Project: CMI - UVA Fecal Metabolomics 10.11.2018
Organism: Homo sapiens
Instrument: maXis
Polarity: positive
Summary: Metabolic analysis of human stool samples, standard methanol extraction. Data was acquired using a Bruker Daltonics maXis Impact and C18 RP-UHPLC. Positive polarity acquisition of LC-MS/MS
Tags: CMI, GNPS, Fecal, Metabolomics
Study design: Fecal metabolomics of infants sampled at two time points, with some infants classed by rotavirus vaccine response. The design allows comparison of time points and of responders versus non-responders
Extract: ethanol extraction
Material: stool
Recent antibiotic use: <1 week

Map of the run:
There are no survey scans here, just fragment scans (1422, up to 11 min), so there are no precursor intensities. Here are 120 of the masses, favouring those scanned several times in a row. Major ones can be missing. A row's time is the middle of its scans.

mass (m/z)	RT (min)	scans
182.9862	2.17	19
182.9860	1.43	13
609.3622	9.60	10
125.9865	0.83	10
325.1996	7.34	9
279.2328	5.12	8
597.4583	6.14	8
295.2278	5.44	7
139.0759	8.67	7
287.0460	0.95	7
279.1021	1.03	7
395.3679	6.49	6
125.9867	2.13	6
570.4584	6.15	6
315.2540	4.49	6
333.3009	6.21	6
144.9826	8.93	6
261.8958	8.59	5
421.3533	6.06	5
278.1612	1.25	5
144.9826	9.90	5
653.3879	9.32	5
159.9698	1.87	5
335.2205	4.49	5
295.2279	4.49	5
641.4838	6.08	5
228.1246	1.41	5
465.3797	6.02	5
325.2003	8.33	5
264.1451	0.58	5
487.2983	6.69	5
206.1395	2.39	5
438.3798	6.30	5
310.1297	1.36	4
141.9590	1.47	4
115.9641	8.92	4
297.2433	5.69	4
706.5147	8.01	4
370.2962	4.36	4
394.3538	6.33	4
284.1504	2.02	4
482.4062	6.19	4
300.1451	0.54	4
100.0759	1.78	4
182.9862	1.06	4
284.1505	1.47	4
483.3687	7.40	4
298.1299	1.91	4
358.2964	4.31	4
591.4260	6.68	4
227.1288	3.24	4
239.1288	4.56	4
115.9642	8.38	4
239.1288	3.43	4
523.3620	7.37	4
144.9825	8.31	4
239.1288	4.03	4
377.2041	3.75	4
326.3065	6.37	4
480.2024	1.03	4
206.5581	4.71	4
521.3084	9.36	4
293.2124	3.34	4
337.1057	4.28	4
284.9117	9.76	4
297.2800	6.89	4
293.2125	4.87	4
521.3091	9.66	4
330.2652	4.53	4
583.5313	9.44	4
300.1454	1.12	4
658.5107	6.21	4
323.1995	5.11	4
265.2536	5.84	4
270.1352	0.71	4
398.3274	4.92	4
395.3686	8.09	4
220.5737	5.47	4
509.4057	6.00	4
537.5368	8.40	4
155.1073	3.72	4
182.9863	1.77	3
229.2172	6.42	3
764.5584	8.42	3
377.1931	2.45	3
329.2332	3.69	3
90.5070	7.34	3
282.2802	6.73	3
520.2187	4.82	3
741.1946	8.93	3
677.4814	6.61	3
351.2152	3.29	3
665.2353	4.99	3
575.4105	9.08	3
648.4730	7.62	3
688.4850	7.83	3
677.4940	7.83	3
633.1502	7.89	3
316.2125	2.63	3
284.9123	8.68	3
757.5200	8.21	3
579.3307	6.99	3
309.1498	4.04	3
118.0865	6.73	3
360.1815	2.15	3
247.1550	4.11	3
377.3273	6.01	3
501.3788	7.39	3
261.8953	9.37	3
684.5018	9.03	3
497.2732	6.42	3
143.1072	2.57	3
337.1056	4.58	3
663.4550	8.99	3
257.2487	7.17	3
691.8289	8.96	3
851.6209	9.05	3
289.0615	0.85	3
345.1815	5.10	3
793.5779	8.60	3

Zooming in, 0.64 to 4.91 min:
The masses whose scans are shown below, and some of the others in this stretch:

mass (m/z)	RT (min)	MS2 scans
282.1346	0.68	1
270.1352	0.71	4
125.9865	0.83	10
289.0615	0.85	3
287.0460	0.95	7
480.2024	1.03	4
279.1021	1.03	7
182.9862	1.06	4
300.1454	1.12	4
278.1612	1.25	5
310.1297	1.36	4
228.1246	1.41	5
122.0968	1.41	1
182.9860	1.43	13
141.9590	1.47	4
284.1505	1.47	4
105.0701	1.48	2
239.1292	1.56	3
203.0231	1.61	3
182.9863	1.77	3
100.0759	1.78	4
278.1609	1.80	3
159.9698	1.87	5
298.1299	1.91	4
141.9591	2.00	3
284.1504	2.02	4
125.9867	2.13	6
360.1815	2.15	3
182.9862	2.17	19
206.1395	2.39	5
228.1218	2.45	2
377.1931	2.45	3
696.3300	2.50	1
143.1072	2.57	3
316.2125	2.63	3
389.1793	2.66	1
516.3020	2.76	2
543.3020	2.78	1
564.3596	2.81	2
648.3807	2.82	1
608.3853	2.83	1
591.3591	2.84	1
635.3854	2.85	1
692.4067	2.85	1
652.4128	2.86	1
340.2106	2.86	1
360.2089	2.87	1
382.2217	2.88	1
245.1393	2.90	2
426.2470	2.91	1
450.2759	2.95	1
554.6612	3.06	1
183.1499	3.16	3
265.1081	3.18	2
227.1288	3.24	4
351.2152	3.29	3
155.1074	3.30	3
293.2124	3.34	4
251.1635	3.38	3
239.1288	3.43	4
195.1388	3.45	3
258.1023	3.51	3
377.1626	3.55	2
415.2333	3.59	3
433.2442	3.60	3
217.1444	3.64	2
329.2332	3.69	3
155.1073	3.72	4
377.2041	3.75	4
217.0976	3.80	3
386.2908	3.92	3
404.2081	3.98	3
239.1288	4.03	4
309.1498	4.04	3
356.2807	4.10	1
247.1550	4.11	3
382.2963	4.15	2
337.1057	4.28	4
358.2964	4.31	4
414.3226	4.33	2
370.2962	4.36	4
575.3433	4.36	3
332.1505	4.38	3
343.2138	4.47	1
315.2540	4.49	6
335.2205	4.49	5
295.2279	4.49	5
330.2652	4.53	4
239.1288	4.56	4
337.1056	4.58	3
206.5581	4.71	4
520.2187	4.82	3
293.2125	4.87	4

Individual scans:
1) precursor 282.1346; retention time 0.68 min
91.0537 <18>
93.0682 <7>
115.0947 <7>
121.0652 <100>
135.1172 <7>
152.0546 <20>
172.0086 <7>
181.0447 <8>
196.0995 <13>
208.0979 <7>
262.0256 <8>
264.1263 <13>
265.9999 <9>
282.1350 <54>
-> Tentative composition C14H20NO5+. (p = 0.86).
Peak assignments:
- 282.1350 C14H20NO5+ (precursor)
- 208.0979 C11H14NO3+ (C3H6O2 lost)
- 135.1172 C10H15+
- 121.0652 C8H9O+
- 91.0537 C7H7+

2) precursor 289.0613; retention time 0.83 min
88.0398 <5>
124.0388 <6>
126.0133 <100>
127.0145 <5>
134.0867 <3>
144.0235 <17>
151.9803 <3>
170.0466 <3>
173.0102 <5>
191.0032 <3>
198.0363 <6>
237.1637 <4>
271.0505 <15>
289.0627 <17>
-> Losses from the precursor: H2O to 271.0505. Low-mass fragments fit 88.0398 C3H6NO2+. Tentative formulas, best first: C9H13N4O5S+ 0.42.

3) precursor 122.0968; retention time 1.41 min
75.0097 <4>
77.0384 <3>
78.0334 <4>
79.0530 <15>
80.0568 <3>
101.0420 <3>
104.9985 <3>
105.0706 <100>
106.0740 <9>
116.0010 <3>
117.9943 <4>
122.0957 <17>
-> Ion formula C8H12N+; adduct and structure open. (p = 0.98). Likely class: Benzene and substituted derivatives. A better scan would help confirm this.
Peak assignments:
- 122.0957 C8H12N+ (precursor)
- 105.0706 C8H9+ (NH3 lost)
- 78.0334 C5H4N+ (C3H8 lost)

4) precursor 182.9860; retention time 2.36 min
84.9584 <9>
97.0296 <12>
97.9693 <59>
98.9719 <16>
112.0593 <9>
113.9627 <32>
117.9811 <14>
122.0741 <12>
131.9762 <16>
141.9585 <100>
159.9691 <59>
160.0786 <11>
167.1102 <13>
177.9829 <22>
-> Likely inorganic or metal-containing ion. (p = 0.80)

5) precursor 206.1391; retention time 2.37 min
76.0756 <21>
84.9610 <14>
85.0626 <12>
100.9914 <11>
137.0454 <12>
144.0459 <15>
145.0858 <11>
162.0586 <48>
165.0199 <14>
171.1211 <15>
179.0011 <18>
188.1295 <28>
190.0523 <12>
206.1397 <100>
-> Tentative composition C9H20NO4+. Much of the strong signal is not assigned to this ion.

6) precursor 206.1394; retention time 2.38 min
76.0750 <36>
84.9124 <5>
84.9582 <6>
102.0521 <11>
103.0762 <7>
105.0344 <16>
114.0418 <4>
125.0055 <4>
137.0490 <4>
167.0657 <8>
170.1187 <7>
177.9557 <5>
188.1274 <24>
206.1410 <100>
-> Losses from the precursor: 2 H2O to 170.1187. Low-mass fragments fit 103.0762 C5H11O2+.

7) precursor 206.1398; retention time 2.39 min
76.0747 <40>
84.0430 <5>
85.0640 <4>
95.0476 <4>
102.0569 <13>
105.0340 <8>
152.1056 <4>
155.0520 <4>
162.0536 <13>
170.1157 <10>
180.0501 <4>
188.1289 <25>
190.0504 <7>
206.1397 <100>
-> Ion formula C9H20NO4+; adduct and structure open.

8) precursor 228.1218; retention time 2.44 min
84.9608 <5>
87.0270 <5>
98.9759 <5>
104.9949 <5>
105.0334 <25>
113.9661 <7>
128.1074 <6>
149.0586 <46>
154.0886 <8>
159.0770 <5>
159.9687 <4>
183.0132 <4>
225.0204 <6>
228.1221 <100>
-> [M+Na]+ of C9H19NO4; a weak lead is Dexpanthenol, CC(C)(CO)C(O)C(=O)NCCCO or something close to it. Another ion of the same compound would help confirm this. (p = 0.65).
Peak assignments:
- 228.1221 C9H19NNaO4+ (precursor)
- 128.1074 C7H14NO+
- 105.0334 C7H5O+

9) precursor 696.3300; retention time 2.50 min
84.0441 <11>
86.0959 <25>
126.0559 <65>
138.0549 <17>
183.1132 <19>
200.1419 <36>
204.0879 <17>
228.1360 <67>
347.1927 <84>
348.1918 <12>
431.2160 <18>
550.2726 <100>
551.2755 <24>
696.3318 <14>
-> Ion C28H50N5O15+, likely [M+H]+ of C28H49N5O15; structure open. (p = 0.78).
Chance of each structure for C28H49N5O15 [M+H]+:
- 0.12 CC(=O)NC1C(NC(=O)CC(N)C(=O)NC(CC(C)C)C(=O)NC(C(=O)O)C(C)OC2OC(C)C(O)C(O)C2O)OC(CO)C(O)C1O (in silico)
- 0.88 something else
Peak assignments:
- 696.3318 C28H50N5O15+ (precursor)
- 431.2160 C18H31N4O8+
- 348.1918 C18H26N3O4+
- 347.1927 C14H27N4O6+
- 183.1132 C9H15N2O2+
- 138.0549 C7H8NO2+
- 126.0559 C6H8NO2+
- 86.0959 C5H12N+
- 84.0441 C4H6NO+

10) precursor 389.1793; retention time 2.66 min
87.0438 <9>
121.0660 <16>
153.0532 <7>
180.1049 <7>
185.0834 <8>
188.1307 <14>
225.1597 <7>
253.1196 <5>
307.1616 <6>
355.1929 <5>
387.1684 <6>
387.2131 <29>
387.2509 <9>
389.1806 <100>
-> Low-mass fragments fit 87.0438 C4H7O2+.

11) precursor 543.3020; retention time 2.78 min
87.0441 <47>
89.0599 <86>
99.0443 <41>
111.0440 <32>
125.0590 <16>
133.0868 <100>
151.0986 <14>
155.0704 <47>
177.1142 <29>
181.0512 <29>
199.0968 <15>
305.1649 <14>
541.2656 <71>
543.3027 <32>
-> Ion C24H47O13+, likely [M+H]+ of C24H46O13; structure open. (p = 0.76).
Peak assignments:
- 543.3027 C24H47O13+ (precursor)
- 199.0968 C10H15O4+
- 155.0704 C8H11O3+
- 133.0868 C6H13O3+
- 111.0440 C6H7O2+
- 99.0443 C5H7O2+
- 89.0599 C4H9O2+
- 87.0441 C4H7O2+

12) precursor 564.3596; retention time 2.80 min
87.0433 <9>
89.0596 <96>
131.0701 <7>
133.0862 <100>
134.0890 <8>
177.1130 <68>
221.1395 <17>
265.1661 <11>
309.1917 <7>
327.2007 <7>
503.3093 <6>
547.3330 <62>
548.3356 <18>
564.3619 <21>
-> Formula C24H50O13, ion [M+NH4]+. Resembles dodecaethylene glycol (OCCOCCOCCOCCOCCOCCOCCOCCOCCOCCOCCOCCO) but not peak for peak; possibly an isomer. Compound class: Organooxygen compounds.
Peak assignments:
- 564.3619 C24H54NO13+ (precursor)
- 547.3330 C24H51O13+ (NH3 lost)
- 309.1917 C14H29O7+
- 265.1661 C12H25O6+
- 221.1395 C10H21O5+
- 177.1130 C8H17O4+
- 133.0862 C6H13O3+
- 131.0701 C6H11O3+
- 89.0596 C4H9O2+

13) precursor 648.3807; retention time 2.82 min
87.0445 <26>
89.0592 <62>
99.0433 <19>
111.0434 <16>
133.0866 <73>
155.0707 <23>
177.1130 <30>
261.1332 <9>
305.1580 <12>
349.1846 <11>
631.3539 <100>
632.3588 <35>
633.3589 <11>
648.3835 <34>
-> Ion C28H58NO15+, likely [M+NH4]+ of C28H54O15; structure open. (p = 0.94).
Chance of each structure for C28H54O15 [M+NH4]+:
- 0.08 OCCOCCOCCOCCOCCOCCOC1COC2C(OCCOCCOCCOCCOCCO)COC12 (in silico)
- 0.05 O=C(O)CCCCC(=O)OCCOCCOCCOCCOCCOCCOCCOCCOCCOCCOCCO
- 0.87 something else
Peak assignments:
- 648.3835 C28H58NO15+ (precursor)
- 631.3539 C28H55O15+ (NH3 lost)
- 349.1846 C26H23N+•
- 261.1332 C12H21O6+
- 177.1130 C8H17O4+
- 155.0707 C8H11O3+
- 133.0866 C6H13O3+
- 89.0592 C4H9O2+
- 87.0445 C4H7O2+

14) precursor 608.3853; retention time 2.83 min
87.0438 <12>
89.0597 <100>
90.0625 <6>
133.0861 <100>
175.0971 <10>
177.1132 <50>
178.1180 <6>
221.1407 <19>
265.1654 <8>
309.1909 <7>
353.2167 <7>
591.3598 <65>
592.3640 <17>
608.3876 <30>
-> C26H54O14, [M+NH4]+: HO-PEG13-OH or an isomer (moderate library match). OCCOCCOCCOCCOCCOCCOCCOCCOCCOCCOCCOCCOCCO.
Peak assignments:
- 608.3876 C26H58NO14+ (precursor)
- 309.1909 C14H29O7+
- 265.1654 C12H25O6+
- 177.1132 C8H17O4+
- 133.0861 C6H13O3+
- 89.0597 C4H9O2+
- 87.0438 C4H7O2+

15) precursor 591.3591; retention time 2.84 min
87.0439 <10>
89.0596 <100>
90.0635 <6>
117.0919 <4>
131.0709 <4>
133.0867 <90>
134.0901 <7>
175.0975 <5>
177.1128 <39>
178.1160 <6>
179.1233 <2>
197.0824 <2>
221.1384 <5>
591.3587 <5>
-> Appears at about the same time as scan 14, and together they fit one molecule, C26H54O14, as [M+NH4]+ there and [M+H]+ here. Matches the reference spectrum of HO-PEG13-OH. Formula C26H54O14, ion [M+H]+, structure O(CCOCCO)CCOCCOCCOCCOCCOCCOCCOCCOCCOCCOCCO.
Peak assignments:
- 221.1384 C10H21O5+
- 177.1128 C8H17O4+
- 175.0975 C8H15O4+
- 133.0867 C6H13O3+
- 131.0709 C6H11O3+
- 117.0919 C6H13O2+
- 89.0596 C4H9O2+
- 87.0439 C4H7O2+

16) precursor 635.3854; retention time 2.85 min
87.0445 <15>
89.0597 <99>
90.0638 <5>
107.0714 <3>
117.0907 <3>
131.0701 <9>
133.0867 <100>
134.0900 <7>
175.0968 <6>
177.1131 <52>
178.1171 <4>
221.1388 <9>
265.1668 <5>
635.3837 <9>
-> [M+H]+ of C28H58O15, probably HO-PEG14-OH, OCCOCCOCCOCCOCCOCCOCCOCCOCCOCCOCCOCCOCCOCCO. (p = 0.81). Likely class: Organooxygen compounds.
Chance of each structure for C28H58O15 [M+H]+:
- 0.81 HO-PEG14-OH, OCCOCCOCCOCCOCCOCCOCCOCCOCCOCCOCCOCCOCCOCCO
- 0.19 something else
Peak assignments:
- 635.3837 C28H59O15+ (precursor)
- 221.1388 C10H21O5+
- 177.1131 C8H17O4+
- 175.0968 C8H15O4+
- 133.0867 C6H13O3+
- 131.0701 C6H11O3+
- 89.0597 C4H9O2+
- 87.0445 C4H7O2+

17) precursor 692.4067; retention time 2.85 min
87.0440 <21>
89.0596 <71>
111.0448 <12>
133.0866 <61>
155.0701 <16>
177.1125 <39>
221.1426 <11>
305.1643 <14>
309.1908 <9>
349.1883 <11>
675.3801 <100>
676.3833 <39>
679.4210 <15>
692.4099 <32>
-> Ion C30H62NO16+, likely [M+NH4]+ of C30H58O16; structure open. (p = 0.91).
Chance of each structure for C30H58O16 [M+NH4]+:
- 0.08 OCCOCCOCCOCCOCCOCCOC1COC2C(OCCOCCOCCOCCOCCOCCO)COC12 (in silico)
- 0.04 O=C(O)CCCCC(=O)OCCOCCOCCOCCOCCOCCOCCOCCOCCOCCOCCOCCO
- 0.03 O=C(CCCCC(=O)OCCOCCOCCOCCOCCOCCO)OCCOCCOCCOCCOCCOCCO (in silico)
- 0.85 something else
Peak assignments:
- 692.4099 C30H62NO16+ (precursor)
- 675.3801 C30H59O16+ (NH3 lost)
- 349.1883 C19H27NO5+•
- 309.1908 C14H29O7+
- 305.1643 C17H23NO4+•
- 221.1426 C13H19NO2+•
- 177.1125 C8H17O4+
- 155.0701 C8H11O3+
- 133.0866 C6H13O3+
- 111.0448 C6H7O2+
- 89.0596 C4H9O2+
- 87.0440 C4H7O2+

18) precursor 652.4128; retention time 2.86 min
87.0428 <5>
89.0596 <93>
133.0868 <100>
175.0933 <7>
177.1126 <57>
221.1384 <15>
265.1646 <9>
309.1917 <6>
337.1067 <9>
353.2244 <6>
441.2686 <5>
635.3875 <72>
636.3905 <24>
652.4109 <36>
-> Comes out with scan 16, and the two masses fit one molecule, C28H58O15, as [M+H]+ there and [M+NH4]+ here. Tentative: HO-PEG14-OH (C28H58O15, [M+NH4]+), OCCOCCOCCOCCOCCOCCOCCOCCOCCOCCOCCOCCOCCOCCO, or a close isomer.
Peak assignments:
- 652.4109 C28H62NO15+ (precursor)
- 635.3875 C28H59O15+ (NH3 lost)
- 309.1917 C14H29O7+
- 221.1384 C10H21O5+
- 177.1126 C8H17O4+
- 133.0868 C6H13O3+
- 89.0596 C4H9O2+

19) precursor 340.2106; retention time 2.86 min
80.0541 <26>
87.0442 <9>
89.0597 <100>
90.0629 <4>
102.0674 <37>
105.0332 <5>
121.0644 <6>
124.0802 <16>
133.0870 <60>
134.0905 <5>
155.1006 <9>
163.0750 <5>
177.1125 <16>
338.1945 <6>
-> Low-mass fragments fit 133.0870 C6H13O3+, 89.0597 C4H9O2+, 87.0442 C4H7O2+. Possible markers: 133.0870 (polyethylene glycol unit), 89.0597 (polyethylene glycol unit).

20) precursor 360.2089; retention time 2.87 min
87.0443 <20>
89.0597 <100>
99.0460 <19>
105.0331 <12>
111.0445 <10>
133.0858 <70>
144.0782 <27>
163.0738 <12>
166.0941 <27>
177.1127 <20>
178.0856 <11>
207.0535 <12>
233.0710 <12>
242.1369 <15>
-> Low-mass fragments fit 111.0445 C6H7O2+, 89.0597 C4H9O2+, 87.0443 C4H7O2+. Possible markers: 89.0597 (polyethylene glycol unit).

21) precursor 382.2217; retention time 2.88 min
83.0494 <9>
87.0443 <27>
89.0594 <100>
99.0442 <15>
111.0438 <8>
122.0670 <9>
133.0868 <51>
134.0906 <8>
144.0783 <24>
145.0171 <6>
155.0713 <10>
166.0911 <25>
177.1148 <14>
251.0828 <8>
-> Low-mass fragments fit 155.0713 C8H11O3+, 133.0868 C6H13O3+, 99.0442 C5H7O2+, 89.0594 C4H9O2+, 87.0443 C4H7O2+, 83.0494 C5H7O+. Possible markers: 133.0868 (polyethylene glycol unit), 89.0594 (polyethylene glycol unit).

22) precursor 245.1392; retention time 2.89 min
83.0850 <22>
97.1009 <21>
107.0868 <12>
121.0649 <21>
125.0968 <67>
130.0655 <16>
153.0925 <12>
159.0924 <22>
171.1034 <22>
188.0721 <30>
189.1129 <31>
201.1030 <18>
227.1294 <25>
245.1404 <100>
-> Ion formula C12H21O5+; adduct and structure open. (p = 0.94).
Peak assignments:
- 245.1404 C12H21O5+ (precursor)
- 227.1294 C12H19O4+ (H2O lost)
- 189.1129 C9H17O4+ (C3H4O lost)
- 153.0925 C9H13O2+ (C3H8O3 lost)
- 125.0968 C8H13O+
- 121.0649 C8H9O+
- 107.0868 C8H11+
- 97.1009 C7H13+
- 83.0850 C6H11+

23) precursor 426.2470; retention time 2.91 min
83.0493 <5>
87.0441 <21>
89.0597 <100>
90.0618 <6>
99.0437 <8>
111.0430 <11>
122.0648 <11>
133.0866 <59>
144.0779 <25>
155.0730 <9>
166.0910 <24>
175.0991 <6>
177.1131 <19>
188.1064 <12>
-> Low-mass fragments fit 133.0866 C6H13O3+, 89.0597 C4H9O2+, 87.0441 C4H7O2+, 83.0493 C5H7O+. Possible markers: 133.0866 (polyethylene glycol unit), 89.0597 (polyethylene glycol unit).

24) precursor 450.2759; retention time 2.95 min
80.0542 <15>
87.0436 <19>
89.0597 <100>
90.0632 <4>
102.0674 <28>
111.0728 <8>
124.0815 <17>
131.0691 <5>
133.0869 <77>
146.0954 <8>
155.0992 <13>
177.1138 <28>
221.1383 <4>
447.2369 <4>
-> Low-mass fragments fit 133.0869 C6H13O3+, 89.0597 C4H9O2+. Possible markers: 133.0869 (polyethylene glycol unit), 89.0597 (polyethylene glycol unit).

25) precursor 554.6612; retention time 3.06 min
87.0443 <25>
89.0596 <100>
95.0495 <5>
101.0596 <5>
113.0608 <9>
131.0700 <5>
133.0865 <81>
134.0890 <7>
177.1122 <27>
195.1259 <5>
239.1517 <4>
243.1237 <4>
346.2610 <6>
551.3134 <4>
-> Low-mass fragments fit 133.0865 C6H13O3+, 95.0495 C6H7O+, 89.0596 C4H9O2+, 87.0443 C4H7O2+. Possible markers: 133.0865 (polyethylene glycol unit), 89.0596 (polyethylene glycol unit).

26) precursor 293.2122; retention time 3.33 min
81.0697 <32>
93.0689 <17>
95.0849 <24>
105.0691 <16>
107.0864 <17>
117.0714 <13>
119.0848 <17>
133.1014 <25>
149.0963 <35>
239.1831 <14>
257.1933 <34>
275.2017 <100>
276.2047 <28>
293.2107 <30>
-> Ion formula C18H29O3+; adduct and structure open. (p = 1.00).
Peak assignments:
- 293.2107 C18H29O3+ (precursor)
- 275.2017 C18H27O2+ (H2O lost)
- 149.0963 C10H13O+
- 133.1014 C10H13+
- 107.0864 C8H11+
- 95.0849 C7H11+
- 81.0697 C6H9+

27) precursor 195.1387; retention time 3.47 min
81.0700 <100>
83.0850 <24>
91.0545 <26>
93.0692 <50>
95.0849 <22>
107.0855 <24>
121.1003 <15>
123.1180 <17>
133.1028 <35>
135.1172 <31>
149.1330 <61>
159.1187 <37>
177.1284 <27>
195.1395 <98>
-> Ion formula C12H19O2+; adduct and structure open. (p = 1.00).
Peak assignments:
- 195.1395 C12H19O2+ (precursor)
- 177.1284 C12H17O+ (H2O lost)
- 149.1330 C11H17+ (CH2O2 lost)
- 135.1172 C10H15+ (C2H4O2 lost)
- 123.1180 C9H15+ (C3H4O2 lost)
- 107.0855 C8H11+ (C4H8O2 lost)
- 95.0849 C7H11+
- 93.0692 C7H9+
- 91.0545 C7H7+
- 83.0850 C6H11+
- 81.0700 C6H9+

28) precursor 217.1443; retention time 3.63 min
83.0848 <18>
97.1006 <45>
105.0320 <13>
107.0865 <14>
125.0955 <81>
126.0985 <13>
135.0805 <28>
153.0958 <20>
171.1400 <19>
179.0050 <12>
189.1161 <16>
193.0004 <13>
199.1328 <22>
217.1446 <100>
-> Ion formula C11H21O4+; adduct and structure open. (p = 0.95).
Chance of each structure for C11H20O4 [M+H]+:
- 0.19 azelaic acid monoethyl ester, CCOC(=O)CCCCCCCC(=O)O
- 0.04 Dimethyl azelate, COC(=O)CCCCCCCC(=O)OC
- 0.77 something else
Peak assignments:
- 217.1446 C11H21O4+ (precursor)
- 199.1328 C11H19O3+ (H2O lost)
- 135.0805 C9H11O+
- 125.0955 C8H13O+ (C3H8O3 lost)
- 107.0865 C8H11+
- 97.1006 C7H13+

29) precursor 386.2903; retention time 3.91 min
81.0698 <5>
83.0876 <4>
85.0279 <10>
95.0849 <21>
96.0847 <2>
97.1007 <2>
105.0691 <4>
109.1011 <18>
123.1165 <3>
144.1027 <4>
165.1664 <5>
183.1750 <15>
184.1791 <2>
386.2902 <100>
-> Level 3: CAR 14:1;O | C21H39NO5 | [M+H]+.
Peak assignments:
- 386.2902 C21H40NO5+ (precursor)
- 183.1750 C12H23O+
- 144.1027 C7H14NO2+
- 123.1165 C9H15+
- 109.1011 C8H13+
- 97.1007 C7H13+
- 95.0849 C7H11+
- 85.0279 C4H5O2+
- 81.0698 C6H9+

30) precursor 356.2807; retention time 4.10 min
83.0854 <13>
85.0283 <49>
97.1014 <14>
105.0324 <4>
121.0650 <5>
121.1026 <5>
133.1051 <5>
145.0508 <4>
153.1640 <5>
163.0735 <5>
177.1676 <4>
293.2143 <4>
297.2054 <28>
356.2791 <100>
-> Ion formula C20H38NO4+; adduct and structure open. (p = 0.93).
Peak assignments:
- 356.2791 C20H38NO4+ (precursor)
- 153.1640 C11H21+
- 145.0508 C6H9O4+
- 121.0650 C8H9O+
- 97.1014 C7H13+
- 85.0283 C4H5O2+
- 83.0854 C6H11+

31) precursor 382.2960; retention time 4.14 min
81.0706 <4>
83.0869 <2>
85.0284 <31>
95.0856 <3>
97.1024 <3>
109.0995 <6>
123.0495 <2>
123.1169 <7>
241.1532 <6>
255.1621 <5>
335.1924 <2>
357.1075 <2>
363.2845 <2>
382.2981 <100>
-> Ion formula C22H40NO4+; adduct and structure open. (p = 0.99). Likely class: Fatty Acyls.
Peak assignments:
- 382.2981 C22H40NO4+ (precursor)
- 123.1169 C9H15+
- 97.1024 C7H13+
- 95.0856 C7H11+
- 85.0284 C4H5O2+
- 81.0706 C6H9+

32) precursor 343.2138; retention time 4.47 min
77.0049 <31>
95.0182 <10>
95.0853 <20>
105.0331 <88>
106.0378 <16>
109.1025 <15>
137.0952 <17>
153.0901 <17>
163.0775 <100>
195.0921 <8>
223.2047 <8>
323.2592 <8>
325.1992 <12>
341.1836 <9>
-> Low-mass fragments fit 95.0853 C7H11+.

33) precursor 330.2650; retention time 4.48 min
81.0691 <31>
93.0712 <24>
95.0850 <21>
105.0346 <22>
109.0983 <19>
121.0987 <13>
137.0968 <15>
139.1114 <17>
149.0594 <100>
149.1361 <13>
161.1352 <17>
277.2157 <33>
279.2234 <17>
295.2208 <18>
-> Ion formula C18H36NO4+; adduct and structure open. (p = 0.98).
Peak assignments:
- 149.0594 C9H9O2+
- 139.1114 C9H15O+
- 137.0968 C9H13O+
- 105.0346 C7H5O+
- 95.0850 C7H11+
- 93.0712 C7H9+
- 81.0691 C6H9+

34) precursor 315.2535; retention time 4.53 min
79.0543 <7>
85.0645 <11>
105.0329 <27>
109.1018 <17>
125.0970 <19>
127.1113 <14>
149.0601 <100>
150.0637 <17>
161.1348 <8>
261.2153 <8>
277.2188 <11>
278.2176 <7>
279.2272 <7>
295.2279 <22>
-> Tentative composition C18H35O4+.

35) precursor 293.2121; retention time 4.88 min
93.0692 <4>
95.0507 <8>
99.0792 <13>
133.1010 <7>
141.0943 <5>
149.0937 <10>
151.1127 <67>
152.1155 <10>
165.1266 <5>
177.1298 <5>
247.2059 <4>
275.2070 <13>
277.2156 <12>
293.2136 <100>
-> Ion formula C18H29O3+; adduct and structure open. (p = 0.96).
Chance of each structure for C18H28O3 [M+H]+:
- 0.15 CCC=CCCOC(=O)CC1CCC(=O)C1CC=CCC
- 0.09 Mueggelone, CCC=CCC1OC1C=CC1CCCCCCCC(=O)O1
- 0.04 12,13(S)-EOTrE, CCC=CCC1OC1=CC=CCCCCCCCC(=O)O
- 0.72 something else
Peak assignments:
- 293.2136 C18H29O3+ (precursor)
- 247.2059 C17H27O+ (CH2O2 lost)
- 151.1127 C10H15O+
- 133.1010 C10H13+

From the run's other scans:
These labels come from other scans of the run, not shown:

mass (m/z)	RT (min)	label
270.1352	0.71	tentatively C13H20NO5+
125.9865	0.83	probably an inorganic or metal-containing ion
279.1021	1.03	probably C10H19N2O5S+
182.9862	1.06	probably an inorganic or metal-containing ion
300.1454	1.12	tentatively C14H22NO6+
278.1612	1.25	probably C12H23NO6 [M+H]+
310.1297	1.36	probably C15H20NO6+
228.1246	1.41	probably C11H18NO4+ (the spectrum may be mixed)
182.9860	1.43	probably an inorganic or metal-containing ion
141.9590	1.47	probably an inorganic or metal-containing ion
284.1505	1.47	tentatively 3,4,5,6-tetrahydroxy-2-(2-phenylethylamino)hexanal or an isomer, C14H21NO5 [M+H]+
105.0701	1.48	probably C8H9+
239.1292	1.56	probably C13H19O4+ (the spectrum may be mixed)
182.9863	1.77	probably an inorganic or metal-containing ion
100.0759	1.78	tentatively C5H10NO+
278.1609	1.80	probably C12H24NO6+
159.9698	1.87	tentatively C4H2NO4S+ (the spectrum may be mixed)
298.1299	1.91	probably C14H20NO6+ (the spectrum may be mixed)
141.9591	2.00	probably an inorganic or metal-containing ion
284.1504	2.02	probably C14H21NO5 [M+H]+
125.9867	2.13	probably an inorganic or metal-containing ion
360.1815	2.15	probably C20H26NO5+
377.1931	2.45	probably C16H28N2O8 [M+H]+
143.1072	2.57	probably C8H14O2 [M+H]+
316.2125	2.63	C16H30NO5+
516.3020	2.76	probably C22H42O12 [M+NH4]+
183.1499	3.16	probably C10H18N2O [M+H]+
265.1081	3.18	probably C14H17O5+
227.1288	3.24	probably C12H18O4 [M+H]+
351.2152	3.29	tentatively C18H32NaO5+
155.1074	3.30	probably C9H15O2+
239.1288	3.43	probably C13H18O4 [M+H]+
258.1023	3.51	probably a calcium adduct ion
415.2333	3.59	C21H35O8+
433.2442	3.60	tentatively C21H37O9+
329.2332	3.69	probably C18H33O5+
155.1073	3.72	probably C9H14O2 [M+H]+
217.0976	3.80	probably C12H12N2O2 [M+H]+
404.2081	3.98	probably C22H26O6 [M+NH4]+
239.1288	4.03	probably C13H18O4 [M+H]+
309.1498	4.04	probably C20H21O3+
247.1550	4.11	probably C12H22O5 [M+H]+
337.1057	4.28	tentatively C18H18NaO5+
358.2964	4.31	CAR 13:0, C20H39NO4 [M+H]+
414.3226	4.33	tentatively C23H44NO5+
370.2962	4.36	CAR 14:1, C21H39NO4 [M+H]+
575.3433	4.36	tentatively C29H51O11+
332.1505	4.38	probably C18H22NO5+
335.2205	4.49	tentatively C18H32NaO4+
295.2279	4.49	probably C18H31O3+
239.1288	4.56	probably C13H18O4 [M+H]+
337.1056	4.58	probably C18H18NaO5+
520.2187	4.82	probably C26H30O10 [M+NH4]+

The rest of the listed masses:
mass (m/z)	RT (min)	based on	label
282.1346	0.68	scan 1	tentatively C14H20NO5+
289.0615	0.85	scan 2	unassigned
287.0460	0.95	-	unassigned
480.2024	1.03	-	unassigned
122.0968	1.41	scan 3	probably C8H12N+
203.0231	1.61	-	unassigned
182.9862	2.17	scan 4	probably an inorganic or metal-containing ion
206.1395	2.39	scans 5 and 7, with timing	probably [M+H]+ of the molecule that gives 228.1218 (tentatively Dexpanthenol or an isomer)
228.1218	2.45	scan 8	tentatively Dexpanthenol or an isomer, C9H19NO4 [M+Na]+
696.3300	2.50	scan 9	probably C28H49N5O15 [M+H]+
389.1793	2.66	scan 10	unassigned
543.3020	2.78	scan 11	probably C24H46O13 [M+H]+
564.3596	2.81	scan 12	tentatively dodecaethylene glycol or an isomer, C24H50O13 [M+NH4]+, usually a lab contaminant
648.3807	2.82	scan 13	probably C28H54O15 [M+NH4]+
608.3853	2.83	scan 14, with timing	probably [M+NH4]+ of the molecule that gives 591.3591 (putatively HO-PEG13-OH), usually a lab contaminant
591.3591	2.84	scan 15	putatively HO-PEG13-OH, C26H54O14 [M+H]+, usually a lab contaminant
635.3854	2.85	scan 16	likely HO-PEG14-OH, C28H58O15 [M+H]+, usually a lab contaminant
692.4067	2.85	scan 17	probably C30H58O16 [M+NH4]+
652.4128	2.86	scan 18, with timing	probably [M+NH4]+ of the molecule that gives 635.3854 (likely HO-PEG14-OH), usually a lab contaminant
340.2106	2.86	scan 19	unassigned
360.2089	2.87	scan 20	unassigned
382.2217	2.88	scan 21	unassigned
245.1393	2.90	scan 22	C12H21O5+
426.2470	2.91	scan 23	unassigned
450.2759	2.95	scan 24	unassigned
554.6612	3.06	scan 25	unassigned
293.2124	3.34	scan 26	C18H29O3+
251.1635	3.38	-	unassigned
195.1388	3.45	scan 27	C12H19O2+
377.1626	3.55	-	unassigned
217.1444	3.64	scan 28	C11H21O4+
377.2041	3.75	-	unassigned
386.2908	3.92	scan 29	CAR 14:1;O, C21H39NO5 [M+H]+
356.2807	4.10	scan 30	C20H38NO4+
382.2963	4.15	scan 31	C22H40NO4+
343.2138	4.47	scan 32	unassigned
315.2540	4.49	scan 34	tentatively C18H35O4+
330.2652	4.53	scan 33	C18H36NO4+
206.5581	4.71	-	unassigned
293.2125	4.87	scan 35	C18H29O3+

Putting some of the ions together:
- At 2.45 min, 2 masses probably come from one molecule, tentatively Dexpanthenol or an isomer (C9H19NO4): 228.1218 [M+Na]+ and 206.1395 [M+H]+.
- At 2.84 min, 2 masses probably come from one molecule, putatively HO-PEG13-OH (C26H54O14), usually a lab contaminant: 591.3591 [M+H]+ and 608.3853 [M+NH4]+.
- At 2.85 min, 2 masses probably come from one molecule, likely HO-PEG14-OH (C28H58O15), usually a lab contaminant: 635.3854 [M+H]+ and 652.4128 [M+NH4]+.